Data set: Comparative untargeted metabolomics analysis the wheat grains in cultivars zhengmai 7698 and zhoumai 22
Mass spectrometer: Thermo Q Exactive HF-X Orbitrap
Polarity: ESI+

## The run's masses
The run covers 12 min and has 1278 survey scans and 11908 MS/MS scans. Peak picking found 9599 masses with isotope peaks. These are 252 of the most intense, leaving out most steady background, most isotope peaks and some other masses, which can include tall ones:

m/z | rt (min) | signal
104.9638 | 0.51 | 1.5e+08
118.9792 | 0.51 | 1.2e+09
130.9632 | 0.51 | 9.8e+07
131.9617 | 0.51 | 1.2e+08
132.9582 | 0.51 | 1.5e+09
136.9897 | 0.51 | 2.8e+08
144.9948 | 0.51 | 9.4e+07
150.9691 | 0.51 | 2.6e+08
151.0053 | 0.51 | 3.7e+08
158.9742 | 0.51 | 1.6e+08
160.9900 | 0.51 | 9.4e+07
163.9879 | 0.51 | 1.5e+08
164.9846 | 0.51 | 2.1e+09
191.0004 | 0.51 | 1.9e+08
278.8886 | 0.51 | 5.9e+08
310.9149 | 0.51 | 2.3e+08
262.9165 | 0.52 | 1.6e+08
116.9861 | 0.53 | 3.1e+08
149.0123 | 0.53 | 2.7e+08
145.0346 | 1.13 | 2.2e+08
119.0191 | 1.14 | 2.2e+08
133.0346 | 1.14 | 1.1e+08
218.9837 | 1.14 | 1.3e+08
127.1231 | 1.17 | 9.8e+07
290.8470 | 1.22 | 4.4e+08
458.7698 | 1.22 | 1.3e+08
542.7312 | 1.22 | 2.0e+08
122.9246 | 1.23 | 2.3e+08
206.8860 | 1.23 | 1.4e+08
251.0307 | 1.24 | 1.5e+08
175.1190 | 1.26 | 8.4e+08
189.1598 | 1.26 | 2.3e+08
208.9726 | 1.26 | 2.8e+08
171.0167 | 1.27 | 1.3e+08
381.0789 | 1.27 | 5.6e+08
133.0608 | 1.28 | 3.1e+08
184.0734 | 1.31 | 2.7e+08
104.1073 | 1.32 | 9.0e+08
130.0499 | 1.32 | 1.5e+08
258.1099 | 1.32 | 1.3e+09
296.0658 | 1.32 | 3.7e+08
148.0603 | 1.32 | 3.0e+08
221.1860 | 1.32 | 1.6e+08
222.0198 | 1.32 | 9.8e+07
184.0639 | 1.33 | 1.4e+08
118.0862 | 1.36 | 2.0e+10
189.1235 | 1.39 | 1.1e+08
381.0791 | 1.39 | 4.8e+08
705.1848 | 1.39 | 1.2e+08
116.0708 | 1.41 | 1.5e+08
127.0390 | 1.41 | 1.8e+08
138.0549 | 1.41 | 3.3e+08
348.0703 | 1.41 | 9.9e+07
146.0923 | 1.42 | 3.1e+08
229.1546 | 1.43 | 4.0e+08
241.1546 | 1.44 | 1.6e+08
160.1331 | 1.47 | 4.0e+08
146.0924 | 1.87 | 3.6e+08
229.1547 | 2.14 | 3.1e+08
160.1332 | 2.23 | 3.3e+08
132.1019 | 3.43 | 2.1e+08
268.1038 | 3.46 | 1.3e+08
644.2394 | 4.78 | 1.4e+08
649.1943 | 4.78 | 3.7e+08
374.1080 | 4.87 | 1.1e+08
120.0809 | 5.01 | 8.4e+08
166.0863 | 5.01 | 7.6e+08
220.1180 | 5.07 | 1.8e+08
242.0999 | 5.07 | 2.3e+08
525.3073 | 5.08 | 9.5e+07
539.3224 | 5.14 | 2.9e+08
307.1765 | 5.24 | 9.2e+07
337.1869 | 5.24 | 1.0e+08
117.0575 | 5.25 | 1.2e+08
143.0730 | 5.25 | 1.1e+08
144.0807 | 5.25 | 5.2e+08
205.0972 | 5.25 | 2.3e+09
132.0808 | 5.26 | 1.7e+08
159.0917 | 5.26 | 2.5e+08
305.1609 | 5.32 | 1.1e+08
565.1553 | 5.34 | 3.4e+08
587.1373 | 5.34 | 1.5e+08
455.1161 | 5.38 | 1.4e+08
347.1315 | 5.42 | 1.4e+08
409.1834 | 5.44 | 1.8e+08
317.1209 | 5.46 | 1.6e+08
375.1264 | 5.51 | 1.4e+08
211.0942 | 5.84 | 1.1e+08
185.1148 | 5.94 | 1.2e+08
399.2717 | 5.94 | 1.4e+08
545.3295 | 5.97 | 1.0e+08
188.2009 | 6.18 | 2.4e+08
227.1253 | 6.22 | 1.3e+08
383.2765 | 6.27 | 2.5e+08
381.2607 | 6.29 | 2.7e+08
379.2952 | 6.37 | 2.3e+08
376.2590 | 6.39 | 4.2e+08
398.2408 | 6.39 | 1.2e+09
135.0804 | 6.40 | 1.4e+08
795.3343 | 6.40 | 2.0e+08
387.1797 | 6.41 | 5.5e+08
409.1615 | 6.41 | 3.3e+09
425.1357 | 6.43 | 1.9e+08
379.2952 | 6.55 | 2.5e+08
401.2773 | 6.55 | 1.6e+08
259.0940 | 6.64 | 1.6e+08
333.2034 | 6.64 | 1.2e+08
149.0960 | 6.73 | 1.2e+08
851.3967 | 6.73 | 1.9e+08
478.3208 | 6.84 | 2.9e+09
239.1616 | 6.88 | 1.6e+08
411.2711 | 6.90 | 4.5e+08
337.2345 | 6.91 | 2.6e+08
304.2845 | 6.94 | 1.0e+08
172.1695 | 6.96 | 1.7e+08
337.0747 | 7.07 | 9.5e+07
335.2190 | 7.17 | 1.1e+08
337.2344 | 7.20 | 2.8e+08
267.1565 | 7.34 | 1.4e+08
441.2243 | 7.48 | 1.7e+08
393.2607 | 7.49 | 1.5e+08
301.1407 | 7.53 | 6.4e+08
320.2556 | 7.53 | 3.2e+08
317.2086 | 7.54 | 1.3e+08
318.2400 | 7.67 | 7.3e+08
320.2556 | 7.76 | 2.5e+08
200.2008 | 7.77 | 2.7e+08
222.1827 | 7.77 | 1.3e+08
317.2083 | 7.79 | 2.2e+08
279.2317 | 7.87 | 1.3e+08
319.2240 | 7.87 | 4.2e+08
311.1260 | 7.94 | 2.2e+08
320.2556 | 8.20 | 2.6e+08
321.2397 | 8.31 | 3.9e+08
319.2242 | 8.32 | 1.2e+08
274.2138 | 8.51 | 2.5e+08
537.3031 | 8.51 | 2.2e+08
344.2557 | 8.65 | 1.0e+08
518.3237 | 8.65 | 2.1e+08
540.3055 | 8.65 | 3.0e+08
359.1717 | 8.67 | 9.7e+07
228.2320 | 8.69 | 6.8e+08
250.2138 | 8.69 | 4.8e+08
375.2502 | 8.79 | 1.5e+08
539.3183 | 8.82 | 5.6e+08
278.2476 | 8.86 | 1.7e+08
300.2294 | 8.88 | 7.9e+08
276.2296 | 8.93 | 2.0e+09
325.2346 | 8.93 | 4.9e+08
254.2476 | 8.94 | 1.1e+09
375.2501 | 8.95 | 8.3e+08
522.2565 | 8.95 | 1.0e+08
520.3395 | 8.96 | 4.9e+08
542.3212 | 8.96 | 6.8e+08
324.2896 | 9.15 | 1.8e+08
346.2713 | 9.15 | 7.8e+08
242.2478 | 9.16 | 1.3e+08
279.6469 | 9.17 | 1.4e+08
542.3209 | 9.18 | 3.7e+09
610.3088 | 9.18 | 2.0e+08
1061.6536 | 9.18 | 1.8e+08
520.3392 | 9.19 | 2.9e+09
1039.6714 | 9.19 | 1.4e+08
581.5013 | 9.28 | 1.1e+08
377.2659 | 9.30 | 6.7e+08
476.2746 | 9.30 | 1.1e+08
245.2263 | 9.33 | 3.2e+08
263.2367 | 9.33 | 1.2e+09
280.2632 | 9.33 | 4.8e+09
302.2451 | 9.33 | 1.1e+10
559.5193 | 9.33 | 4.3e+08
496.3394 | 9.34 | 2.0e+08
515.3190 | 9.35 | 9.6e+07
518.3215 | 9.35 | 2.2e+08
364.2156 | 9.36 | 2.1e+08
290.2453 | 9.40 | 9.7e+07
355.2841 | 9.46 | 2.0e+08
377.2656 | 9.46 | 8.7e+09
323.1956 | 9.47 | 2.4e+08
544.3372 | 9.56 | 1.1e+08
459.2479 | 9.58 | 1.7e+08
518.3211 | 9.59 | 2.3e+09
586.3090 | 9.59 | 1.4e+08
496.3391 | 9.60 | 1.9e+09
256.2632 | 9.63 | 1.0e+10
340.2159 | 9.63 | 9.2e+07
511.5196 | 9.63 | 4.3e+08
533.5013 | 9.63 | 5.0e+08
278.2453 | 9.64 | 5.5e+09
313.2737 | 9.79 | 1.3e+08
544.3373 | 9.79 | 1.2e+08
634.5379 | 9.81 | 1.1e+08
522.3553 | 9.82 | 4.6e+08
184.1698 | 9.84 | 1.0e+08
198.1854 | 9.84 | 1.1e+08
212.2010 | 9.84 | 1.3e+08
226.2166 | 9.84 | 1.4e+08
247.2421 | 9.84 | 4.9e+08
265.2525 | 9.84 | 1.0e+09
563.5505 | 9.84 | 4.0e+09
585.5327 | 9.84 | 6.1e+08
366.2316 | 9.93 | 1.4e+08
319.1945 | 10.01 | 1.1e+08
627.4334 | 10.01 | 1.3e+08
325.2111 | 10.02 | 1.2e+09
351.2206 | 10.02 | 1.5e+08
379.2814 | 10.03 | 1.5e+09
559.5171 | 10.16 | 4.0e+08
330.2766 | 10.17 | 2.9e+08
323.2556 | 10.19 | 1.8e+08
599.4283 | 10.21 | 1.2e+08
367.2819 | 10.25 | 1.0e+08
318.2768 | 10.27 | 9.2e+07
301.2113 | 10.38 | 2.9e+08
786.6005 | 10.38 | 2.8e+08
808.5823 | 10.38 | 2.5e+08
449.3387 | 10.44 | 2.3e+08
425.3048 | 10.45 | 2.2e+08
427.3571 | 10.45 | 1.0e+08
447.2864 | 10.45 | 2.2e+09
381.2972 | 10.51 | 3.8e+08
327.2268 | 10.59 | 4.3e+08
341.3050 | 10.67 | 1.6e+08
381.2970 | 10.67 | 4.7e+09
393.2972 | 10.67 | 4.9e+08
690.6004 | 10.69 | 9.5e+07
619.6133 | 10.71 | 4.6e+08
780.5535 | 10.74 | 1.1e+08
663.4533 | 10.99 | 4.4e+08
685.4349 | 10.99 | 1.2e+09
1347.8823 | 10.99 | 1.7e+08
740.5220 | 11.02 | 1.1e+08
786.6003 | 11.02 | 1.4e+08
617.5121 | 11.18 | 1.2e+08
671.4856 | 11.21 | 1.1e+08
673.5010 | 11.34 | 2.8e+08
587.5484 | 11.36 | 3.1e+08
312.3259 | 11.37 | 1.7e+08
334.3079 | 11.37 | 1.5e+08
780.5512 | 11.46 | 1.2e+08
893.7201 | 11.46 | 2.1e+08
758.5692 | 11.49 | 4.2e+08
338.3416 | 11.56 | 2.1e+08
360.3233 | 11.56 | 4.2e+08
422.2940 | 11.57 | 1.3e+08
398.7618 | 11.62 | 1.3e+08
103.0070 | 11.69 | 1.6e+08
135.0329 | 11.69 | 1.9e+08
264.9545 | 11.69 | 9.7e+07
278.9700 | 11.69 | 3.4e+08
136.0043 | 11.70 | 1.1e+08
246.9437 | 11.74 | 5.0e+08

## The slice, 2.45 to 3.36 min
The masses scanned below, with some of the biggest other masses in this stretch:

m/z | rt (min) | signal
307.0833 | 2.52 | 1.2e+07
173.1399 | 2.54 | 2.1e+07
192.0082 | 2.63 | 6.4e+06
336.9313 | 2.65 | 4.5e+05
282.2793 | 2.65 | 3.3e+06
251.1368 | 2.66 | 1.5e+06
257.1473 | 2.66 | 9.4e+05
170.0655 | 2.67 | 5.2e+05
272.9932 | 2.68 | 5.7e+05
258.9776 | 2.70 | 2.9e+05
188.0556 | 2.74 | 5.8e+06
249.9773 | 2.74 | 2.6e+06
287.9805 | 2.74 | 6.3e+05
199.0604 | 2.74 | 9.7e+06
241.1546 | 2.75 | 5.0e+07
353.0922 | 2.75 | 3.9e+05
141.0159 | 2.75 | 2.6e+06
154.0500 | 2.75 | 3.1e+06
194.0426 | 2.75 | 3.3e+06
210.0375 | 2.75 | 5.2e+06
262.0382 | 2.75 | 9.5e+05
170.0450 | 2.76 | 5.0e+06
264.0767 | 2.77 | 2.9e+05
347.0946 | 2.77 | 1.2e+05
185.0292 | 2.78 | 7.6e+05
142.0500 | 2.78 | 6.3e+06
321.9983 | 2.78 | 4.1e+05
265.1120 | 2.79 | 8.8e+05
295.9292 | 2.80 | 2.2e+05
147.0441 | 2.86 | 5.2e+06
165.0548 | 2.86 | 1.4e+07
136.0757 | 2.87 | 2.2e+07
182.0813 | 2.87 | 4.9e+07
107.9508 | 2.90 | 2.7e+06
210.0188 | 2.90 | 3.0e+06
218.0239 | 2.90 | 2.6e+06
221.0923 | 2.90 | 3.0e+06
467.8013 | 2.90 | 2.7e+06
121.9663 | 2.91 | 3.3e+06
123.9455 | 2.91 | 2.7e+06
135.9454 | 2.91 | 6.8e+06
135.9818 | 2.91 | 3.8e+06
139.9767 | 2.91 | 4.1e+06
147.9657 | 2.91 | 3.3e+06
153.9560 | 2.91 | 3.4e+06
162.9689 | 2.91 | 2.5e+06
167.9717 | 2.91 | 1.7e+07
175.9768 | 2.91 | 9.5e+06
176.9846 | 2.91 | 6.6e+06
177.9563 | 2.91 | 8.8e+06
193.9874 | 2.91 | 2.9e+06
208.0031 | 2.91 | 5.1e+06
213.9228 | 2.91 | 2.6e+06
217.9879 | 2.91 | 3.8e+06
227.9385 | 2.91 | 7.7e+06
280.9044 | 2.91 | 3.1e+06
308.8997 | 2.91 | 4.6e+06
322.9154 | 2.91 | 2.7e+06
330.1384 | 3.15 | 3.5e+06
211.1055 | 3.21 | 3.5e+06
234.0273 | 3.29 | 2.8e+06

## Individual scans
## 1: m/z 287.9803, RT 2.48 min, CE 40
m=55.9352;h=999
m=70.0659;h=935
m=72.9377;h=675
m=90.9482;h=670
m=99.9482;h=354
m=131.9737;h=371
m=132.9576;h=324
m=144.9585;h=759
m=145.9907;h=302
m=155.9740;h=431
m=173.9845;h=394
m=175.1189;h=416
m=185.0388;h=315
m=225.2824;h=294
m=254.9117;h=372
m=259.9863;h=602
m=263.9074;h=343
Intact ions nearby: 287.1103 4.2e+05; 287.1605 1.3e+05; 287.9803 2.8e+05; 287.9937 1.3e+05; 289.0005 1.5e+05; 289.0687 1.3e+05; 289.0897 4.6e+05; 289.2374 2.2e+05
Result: Likely inorganic or metal-containing ion. Confidence 0.80. The spectrum may be mixed.

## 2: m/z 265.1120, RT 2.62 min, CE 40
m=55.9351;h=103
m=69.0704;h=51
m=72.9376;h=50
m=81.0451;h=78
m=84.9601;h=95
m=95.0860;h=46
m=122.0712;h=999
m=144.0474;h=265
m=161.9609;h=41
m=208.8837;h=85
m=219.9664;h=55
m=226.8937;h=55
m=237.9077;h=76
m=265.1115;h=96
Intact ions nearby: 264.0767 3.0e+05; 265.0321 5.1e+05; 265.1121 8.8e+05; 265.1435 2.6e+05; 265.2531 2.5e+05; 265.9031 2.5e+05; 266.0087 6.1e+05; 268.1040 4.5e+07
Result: Composition C12H17N4OS+; not identified further. Confidence 0.98. Likely class: Diazines.
Peak formulas, by exact mass:
  69.0704 C5H9+ loss of C7H8N4OS
  81.0451 C4H5N2+ loss of C8H12N2OS
  95.0860 C7H11+ loss of C5H6N4OS
  122.0712 C6H8N3+ loss of C6H9NOS
  144.0474 C6H10NOS+ loss of C6H7N3
  265.1115 precursor

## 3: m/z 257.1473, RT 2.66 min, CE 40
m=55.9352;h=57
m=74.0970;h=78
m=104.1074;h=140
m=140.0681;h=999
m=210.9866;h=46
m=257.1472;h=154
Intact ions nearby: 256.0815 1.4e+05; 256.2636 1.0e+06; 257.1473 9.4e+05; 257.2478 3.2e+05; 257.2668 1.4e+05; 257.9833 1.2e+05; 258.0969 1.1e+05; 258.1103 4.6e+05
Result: Composition C10H22N2NaO4+; not identified further. Confidence 0.97.
Peak formulas, by exact mass:
  74.0970 C4H12N+ loss of C6H10NNaO4
  104.1074 C5H14NO+ loss of C5H8NNaO3
  140.0681 C5H11NNaO2+ loss of C5H11NO2
  257.1472 precursor

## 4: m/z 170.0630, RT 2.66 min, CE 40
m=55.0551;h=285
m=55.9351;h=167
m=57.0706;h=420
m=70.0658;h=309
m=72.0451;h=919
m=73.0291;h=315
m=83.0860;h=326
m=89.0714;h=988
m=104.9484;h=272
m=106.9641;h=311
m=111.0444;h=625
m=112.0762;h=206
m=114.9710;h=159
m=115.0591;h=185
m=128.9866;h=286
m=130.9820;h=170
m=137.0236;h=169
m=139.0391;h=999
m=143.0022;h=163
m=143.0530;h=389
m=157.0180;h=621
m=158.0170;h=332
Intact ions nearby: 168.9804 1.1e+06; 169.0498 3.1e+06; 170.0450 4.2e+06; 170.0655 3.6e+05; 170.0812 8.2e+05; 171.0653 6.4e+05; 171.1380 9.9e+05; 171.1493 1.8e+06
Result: Precursor loses HCN to 143.0530. Small ions: 112.0762 C6H10NO+, 83.0860 C6H11+, 72.0451 C3H6NO+, 70.0658 C4H8N+, 57.0706 C4H9+. Commonly read as 70.0658 (proline immonium), though other structures fit. The spectrum may be mixed.

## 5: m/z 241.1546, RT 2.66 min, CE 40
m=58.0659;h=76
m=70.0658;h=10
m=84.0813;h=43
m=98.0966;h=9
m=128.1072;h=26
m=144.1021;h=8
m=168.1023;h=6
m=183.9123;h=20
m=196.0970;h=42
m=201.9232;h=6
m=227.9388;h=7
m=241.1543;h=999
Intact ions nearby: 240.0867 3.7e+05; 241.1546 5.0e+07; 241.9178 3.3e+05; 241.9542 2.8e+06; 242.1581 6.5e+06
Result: Composition C12H21N2O3+; not identified further. Confidence 1.00. Likely class: Carboxylic acids and derivatives.
Peak formulas, by exact mass:
  58.0659 C3H8N+ loss of C9H13NO3
  70.0658 C4H8N+ loss of C8H13NO3
  84.0813 C5H10N+ loss of C7H11NO3
  98.0966 C6H12N+ loss of C6H9NO3
  128.1072 C7H14NO+ loss of C5H7NO2
  144.1021 C7H14NO2+ loss of C5H7NO
  168.1023 C9H14NO2+ loss of C3H7NO
  196.0970 C10H14NO3+ loss of C2H7N
  241.1543 precursor

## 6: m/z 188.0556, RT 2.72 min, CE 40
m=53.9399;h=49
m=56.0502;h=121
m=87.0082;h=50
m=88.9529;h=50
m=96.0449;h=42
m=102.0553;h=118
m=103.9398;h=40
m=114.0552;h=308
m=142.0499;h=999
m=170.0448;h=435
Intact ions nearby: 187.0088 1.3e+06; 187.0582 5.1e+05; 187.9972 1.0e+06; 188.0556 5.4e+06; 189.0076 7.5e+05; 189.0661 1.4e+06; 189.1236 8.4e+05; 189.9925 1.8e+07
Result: Composition C7H10NO5+; not identified further. Confidence 1.00. Likely class: Carboxylic acids and derivatives.
Peak formulas, by exact mass:
  56.0502 C3H6N+ loss of C4H4O5
  87.0082 C3H3O3+ loss of C4H7NO2
  96.0449 C5H6NO+ loss of C2H4O4
  102.0553 C4H8NO2+ loss of C3H2O3
  114.0552 C5H8NO2+ loss of C2H2O3
  142.0499 C6H8NO3+ loss of CH2O2
  170.0448 C7H8NO4+ loss of H2O

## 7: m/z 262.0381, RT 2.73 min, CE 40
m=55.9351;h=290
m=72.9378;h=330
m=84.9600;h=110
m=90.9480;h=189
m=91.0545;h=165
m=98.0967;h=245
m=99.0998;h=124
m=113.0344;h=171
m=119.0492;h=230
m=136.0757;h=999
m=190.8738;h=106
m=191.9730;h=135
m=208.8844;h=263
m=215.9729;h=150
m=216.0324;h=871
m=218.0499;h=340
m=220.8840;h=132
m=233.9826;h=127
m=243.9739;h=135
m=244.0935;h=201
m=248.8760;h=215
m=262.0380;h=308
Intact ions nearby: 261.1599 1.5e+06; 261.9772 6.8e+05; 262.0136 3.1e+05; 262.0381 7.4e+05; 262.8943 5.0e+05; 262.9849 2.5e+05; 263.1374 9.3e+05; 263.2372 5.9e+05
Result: Likely formula C9H11NO6S ([M+H]+, ion C9H12NO6S+). Confidence 0.98. Likely class: Carboxylic acids and derivatives.
Peak formulas, by exact mass:
  91.0545 C7H7+ loss of C2H5NO6S
  98.0967 C6H12N+ loss of C3O6S
  119.0492 C8H7O+ loss of CH5NO5S
  136.0757 C8H10NO+ loss of CH2O5S
  191.9730 C5H4O6S+•
  215.9729 C7H4O6S+•
  216.0324 C8H10NO4S+ loss of CH2O2
  262.0380 precursor
Candidates for C9H11NO6S [M+H]+, with the chance of each:
  tyrosine O-sulfate, NC(Cc1ccc(OS(=O)(=O)O)cc1)C(=O)O (43%)
  none of these (57%)

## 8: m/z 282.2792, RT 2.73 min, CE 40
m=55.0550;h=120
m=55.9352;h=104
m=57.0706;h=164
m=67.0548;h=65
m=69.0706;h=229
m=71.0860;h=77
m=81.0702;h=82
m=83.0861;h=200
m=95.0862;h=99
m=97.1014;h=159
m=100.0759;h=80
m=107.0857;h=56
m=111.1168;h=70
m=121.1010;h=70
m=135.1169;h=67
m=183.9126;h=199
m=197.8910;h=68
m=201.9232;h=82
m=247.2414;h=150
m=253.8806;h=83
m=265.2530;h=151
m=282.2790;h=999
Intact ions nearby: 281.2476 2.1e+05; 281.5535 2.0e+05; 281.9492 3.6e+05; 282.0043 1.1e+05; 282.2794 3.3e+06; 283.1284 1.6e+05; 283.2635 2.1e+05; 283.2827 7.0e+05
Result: Composition C18H36NO+; not identified further. Confidence 0.99.
Peak formulas, by exact mass:
  55.0550 C4H7+
  57.0706 C4H9+
  67.0548 C5H7+
  69.0706 C5H9+
  71.0860 C5H11+
  81.0702 C6H9+
  83.0861 C6H11+ loss of C12H25NO
  95.0862 C7H11+ loss of C11H25NO
  97.1014 C7H13+ loss of C11H23NO
  100.0759 C5H10NO+ loss of C13H26
  107.0857 C8H11+
  111.1168 C8H15+ loss of C10H21NO
  121.1010 C9H13+
  135.1169 C10H15+
  265.2530 C18H33O+ loss of NH3
  282.2790 precursor

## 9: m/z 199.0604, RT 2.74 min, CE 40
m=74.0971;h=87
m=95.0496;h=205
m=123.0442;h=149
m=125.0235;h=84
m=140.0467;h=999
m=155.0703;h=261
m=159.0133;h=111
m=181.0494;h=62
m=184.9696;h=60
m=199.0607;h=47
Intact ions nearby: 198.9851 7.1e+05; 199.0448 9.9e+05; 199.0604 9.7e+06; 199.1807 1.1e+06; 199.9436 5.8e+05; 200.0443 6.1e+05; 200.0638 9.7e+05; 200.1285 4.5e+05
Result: Syringic acid, C9H10O5, [M+H]+, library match (level 2). SMILES COc1cc(C(=O)O)cc(OC)c1O. Class: Benzenoids > Benzene and substituted derivatives.
Peak formulas, by exact mass:
  95.0496 C6H7O+ loss of C3H4O4
  123.0442 C7H7O2+ loss of C2H4O3
  125.0235 C6H5O3+ loss of C3H6O2
  140.0467 C7H8O3+•
  155.0703 C8H11O3+ loss of CO2
  181.0494 C9H9O4+ loss of H2O
  199.0607 precursor

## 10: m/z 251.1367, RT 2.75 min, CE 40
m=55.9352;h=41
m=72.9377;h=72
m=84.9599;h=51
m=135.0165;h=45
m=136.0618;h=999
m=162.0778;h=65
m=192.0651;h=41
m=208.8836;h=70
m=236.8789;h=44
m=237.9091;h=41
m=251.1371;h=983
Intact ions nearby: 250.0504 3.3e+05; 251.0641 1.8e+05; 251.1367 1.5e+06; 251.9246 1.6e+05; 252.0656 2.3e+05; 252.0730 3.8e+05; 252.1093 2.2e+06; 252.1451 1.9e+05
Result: Composition C11H20N2NaO3+; not identified further. This ion alone may not settle the call. Confidence 0.97.
Peak formulas, by exact mass:
  135.0165 C4H4N2NaO2+ loss of C7H16O
  251.1371 precursor

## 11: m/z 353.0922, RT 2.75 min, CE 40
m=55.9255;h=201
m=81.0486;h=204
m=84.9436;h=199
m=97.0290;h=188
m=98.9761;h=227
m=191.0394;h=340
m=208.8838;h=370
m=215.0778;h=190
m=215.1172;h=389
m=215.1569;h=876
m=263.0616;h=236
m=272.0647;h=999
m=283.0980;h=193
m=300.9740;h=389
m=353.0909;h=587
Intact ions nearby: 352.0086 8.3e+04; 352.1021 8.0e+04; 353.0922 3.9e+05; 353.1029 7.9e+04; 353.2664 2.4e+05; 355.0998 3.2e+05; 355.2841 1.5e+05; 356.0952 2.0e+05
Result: Precursor loses C6H10O5 to 191.0394. Small ions: 97.0290 C5H5O2+.

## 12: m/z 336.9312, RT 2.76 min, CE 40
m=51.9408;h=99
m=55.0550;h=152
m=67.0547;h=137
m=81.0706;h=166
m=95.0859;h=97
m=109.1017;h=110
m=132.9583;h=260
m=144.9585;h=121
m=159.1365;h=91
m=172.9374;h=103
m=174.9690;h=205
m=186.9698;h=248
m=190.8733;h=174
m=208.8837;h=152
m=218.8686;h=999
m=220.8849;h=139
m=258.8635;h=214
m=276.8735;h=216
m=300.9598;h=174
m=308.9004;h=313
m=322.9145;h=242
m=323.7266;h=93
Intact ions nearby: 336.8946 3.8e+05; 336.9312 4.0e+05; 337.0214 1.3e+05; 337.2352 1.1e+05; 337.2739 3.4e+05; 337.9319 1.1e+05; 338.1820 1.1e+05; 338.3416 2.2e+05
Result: Likely inorganic or metal-containing ion. Confidence 0.80. The spectrum may be mixed.

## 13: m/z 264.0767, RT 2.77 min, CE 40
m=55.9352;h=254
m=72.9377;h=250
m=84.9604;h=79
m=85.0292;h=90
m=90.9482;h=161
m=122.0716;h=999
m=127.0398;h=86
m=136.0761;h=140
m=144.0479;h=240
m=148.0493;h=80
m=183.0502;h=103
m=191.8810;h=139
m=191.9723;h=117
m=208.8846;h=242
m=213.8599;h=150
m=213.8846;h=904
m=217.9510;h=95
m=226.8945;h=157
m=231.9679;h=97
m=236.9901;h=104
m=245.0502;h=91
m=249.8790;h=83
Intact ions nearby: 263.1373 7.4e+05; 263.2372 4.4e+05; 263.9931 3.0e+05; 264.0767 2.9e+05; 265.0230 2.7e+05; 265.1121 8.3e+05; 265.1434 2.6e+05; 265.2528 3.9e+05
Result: Small ions: 127.0398 C6H7O3+, 122.0716 C6H8N3+, 85.0292 C4H5O2+. The spectrum may be mixed.

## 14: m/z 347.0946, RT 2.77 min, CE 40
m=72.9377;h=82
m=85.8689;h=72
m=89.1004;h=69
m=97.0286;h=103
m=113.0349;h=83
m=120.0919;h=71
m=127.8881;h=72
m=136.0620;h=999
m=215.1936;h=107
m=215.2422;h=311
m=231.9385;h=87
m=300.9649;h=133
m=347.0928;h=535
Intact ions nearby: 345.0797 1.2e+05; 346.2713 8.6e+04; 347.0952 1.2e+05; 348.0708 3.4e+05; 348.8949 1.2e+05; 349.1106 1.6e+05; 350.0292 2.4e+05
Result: Small ions: 136.0620 C5H6N5+, 113.0349 C4H5N2O2+, 97.0286 C5H5O2+. Commonly read as 136.0620 (protonated adenine), though other structures fit.

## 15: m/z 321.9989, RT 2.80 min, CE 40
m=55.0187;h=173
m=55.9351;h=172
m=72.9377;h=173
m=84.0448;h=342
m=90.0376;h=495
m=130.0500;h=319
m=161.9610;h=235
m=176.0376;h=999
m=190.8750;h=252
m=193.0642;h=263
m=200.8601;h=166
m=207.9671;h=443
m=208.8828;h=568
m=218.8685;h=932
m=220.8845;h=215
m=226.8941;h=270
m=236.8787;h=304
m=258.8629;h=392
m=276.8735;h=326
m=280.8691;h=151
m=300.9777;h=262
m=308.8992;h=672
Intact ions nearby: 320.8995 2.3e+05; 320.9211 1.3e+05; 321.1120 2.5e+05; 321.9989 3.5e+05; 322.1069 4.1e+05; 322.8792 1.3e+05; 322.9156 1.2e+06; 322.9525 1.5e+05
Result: Likely inorganic or metal-containing ion. Confidence 0.80. The spectrum may be mixed.

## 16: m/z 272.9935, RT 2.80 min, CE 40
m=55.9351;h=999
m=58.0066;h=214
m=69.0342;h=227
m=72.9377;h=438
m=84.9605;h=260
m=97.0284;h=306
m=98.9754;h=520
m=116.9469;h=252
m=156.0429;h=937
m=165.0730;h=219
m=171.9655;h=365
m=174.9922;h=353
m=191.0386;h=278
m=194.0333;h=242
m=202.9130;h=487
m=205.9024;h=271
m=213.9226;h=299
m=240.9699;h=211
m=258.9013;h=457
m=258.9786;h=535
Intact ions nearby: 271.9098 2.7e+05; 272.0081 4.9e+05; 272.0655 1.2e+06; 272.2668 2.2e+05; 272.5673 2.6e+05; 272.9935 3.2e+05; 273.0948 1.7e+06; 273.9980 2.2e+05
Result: Likely inorganic or metal-containing ion. Confidence 0.65. The spectrum may be mixed.

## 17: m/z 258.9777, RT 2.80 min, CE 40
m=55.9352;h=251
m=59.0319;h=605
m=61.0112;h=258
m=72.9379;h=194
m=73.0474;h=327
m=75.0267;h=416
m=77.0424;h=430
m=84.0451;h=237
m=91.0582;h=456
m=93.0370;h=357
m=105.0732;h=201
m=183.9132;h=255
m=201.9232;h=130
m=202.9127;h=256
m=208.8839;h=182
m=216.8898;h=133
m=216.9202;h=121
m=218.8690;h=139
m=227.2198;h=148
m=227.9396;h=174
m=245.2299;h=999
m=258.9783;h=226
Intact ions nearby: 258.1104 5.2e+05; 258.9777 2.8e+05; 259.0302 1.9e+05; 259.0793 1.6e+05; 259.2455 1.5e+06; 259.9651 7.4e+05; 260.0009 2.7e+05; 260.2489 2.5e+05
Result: Unassigned. The spectrum may be mixed.

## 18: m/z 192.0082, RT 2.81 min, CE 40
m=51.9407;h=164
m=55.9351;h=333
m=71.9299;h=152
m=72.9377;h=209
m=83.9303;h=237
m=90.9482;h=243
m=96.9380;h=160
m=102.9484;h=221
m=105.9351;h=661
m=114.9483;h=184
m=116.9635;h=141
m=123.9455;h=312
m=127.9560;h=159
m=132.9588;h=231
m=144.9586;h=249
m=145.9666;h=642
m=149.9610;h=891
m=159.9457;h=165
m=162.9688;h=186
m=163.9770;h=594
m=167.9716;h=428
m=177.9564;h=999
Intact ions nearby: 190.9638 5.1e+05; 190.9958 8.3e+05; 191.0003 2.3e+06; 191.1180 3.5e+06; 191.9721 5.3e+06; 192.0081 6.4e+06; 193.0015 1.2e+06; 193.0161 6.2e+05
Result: Likely inorganic or metal-containing ion. Confidence 0.80.

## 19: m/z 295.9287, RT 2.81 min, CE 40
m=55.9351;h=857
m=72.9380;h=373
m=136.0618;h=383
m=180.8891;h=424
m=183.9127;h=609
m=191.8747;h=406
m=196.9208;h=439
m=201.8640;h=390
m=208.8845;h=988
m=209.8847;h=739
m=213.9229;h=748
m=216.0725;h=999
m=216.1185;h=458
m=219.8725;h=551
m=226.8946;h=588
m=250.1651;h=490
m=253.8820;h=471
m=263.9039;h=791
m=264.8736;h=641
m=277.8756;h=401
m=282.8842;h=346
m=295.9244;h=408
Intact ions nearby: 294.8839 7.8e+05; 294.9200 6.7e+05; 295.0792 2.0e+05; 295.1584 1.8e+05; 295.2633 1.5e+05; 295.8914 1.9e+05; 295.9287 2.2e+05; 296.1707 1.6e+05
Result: Likely inorganic or metal-containing ion. Confidence 0.65. The spectrum may be mixed.

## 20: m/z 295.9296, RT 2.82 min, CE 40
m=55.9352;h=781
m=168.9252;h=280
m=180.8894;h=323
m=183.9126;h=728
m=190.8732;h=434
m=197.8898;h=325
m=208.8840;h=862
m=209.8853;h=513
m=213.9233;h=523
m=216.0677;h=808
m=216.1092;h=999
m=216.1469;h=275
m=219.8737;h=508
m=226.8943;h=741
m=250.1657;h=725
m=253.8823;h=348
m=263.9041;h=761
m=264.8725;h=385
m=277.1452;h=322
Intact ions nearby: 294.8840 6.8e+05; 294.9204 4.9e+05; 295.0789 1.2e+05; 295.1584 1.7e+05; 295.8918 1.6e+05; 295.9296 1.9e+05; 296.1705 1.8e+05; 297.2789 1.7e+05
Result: Likely inorganic or metal-containing ion. Confidence 0.65. The spectrum may be mixed.

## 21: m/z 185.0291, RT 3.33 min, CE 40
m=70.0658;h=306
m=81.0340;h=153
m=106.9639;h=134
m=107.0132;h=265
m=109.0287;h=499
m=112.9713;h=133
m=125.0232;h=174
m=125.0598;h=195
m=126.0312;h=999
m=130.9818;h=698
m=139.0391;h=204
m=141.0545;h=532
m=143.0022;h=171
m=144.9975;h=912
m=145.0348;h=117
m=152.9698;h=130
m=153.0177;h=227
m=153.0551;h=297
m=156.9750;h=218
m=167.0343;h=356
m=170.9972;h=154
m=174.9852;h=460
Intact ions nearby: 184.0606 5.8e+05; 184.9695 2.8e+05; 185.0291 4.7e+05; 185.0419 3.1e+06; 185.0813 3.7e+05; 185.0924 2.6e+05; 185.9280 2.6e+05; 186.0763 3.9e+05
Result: Small ions: 153.0551 C8H9O3+, 81.0340 C5H5O+. The spectrum may be mixed.

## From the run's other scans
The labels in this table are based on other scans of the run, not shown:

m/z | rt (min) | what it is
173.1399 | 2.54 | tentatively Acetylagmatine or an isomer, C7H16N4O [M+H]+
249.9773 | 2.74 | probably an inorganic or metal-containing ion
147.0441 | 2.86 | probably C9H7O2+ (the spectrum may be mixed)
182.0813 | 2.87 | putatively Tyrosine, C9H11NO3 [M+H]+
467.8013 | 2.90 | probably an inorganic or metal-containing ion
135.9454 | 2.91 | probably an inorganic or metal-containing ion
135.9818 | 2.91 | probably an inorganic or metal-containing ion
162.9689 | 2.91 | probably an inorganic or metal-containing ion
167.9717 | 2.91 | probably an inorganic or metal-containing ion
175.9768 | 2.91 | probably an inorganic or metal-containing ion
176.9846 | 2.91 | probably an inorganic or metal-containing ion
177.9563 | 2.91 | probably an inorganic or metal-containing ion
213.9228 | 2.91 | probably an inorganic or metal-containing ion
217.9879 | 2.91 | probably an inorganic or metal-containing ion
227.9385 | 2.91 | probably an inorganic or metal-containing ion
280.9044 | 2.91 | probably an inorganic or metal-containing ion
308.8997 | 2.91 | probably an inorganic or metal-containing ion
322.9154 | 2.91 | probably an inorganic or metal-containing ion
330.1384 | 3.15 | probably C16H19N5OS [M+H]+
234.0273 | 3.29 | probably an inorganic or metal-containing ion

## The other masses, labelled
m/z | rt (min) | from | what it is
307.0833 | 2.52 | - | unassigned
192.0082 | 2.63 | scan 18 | probably an inorganic or metal-containing ion
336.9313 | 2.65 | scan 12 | probably an inorganic or metal-containing ion
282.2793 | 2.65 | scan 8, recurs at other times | C18H36NO+ (perhaps background, or a peak's tail)
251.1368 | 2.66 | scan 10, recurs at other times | probably C11H20N2NaO3+ (perhaps background, or a peak's tail)
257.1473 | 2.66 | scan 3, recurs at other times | C10H22N2NaO4+ (perhaps background, or a peak's tail)
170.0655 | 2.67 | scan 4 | unassigned
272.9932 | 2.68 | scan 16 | probably an inorganic or metal-containing ion
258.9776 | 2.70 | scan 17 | unassigned
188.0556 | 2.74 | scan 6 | C7H10NO5+, which with 210.0375 and 170.0450 fits [M+H]+ of C7H9NO5
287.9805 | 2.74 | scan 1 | probably an inorganic or metal-containing ion
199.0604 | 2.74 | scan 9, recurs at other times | putatively Syringic acid, C9H10O5 [M+H]+ (perhaps background, or a peak's tail)
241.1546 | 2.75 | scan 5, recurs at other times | C12H21N2O3+ (perhaps background, or a peak's tail)
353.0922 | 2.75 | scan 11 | unassigned
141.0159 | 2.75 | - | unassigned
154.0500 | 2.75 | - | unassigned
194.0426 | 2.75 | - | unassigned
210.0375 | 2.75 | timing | probably [M+Na]+ of the molecule that gives 188.0556 (C7H9NO5)
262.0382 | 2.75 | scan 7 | probably C9H11NO6S [M+H]+
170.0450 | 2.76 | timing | probably [M+H-H2O]+ of the molecule that gives 188.0556 (C7H9NO5)
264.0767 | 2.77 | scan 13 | unassigned
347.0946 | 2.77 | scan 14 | unassigned
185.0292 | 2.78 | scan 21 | unassigned
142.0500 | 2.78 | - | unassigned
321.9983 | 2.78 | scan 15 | probably an inorganic or metal-containing ion
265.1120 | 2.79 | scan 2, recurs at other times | C12H17N4OS+ (perhaps background, or a peak's tail)
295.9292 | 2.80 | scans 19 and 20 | probably an inorganic or metal-containing ion
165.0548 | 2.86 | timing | probably [M+H-NH3]+ of the molecule that gives 182.0813 (putatively Tyrosine)
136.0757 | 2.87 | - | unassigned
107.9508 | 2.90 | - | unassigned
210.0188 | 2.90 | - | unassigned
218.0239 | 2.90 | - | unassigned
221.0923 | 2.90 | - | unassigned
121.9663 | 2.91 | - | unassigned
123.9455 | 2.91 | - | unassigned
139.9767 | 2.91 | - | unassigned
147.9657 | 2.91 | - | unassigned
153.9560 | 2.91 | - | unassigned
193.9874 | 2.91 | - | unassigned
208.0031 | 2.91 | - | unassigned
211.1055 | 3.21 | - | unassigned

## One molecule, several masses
- At 2.74 min, 3 masses probably come from one molecule, C7H9NO5: 188.0556 [M+H]+, 210.0375 [M+Na]+ and 170.0450 [M+H-H2O]+.
- At 2.87 min, 2 masses probably come from one molecule, putatively Tyrosine (C9H11NO3): 182.0813 [M+H]+ and 165.0548 [M+H-NH3]+.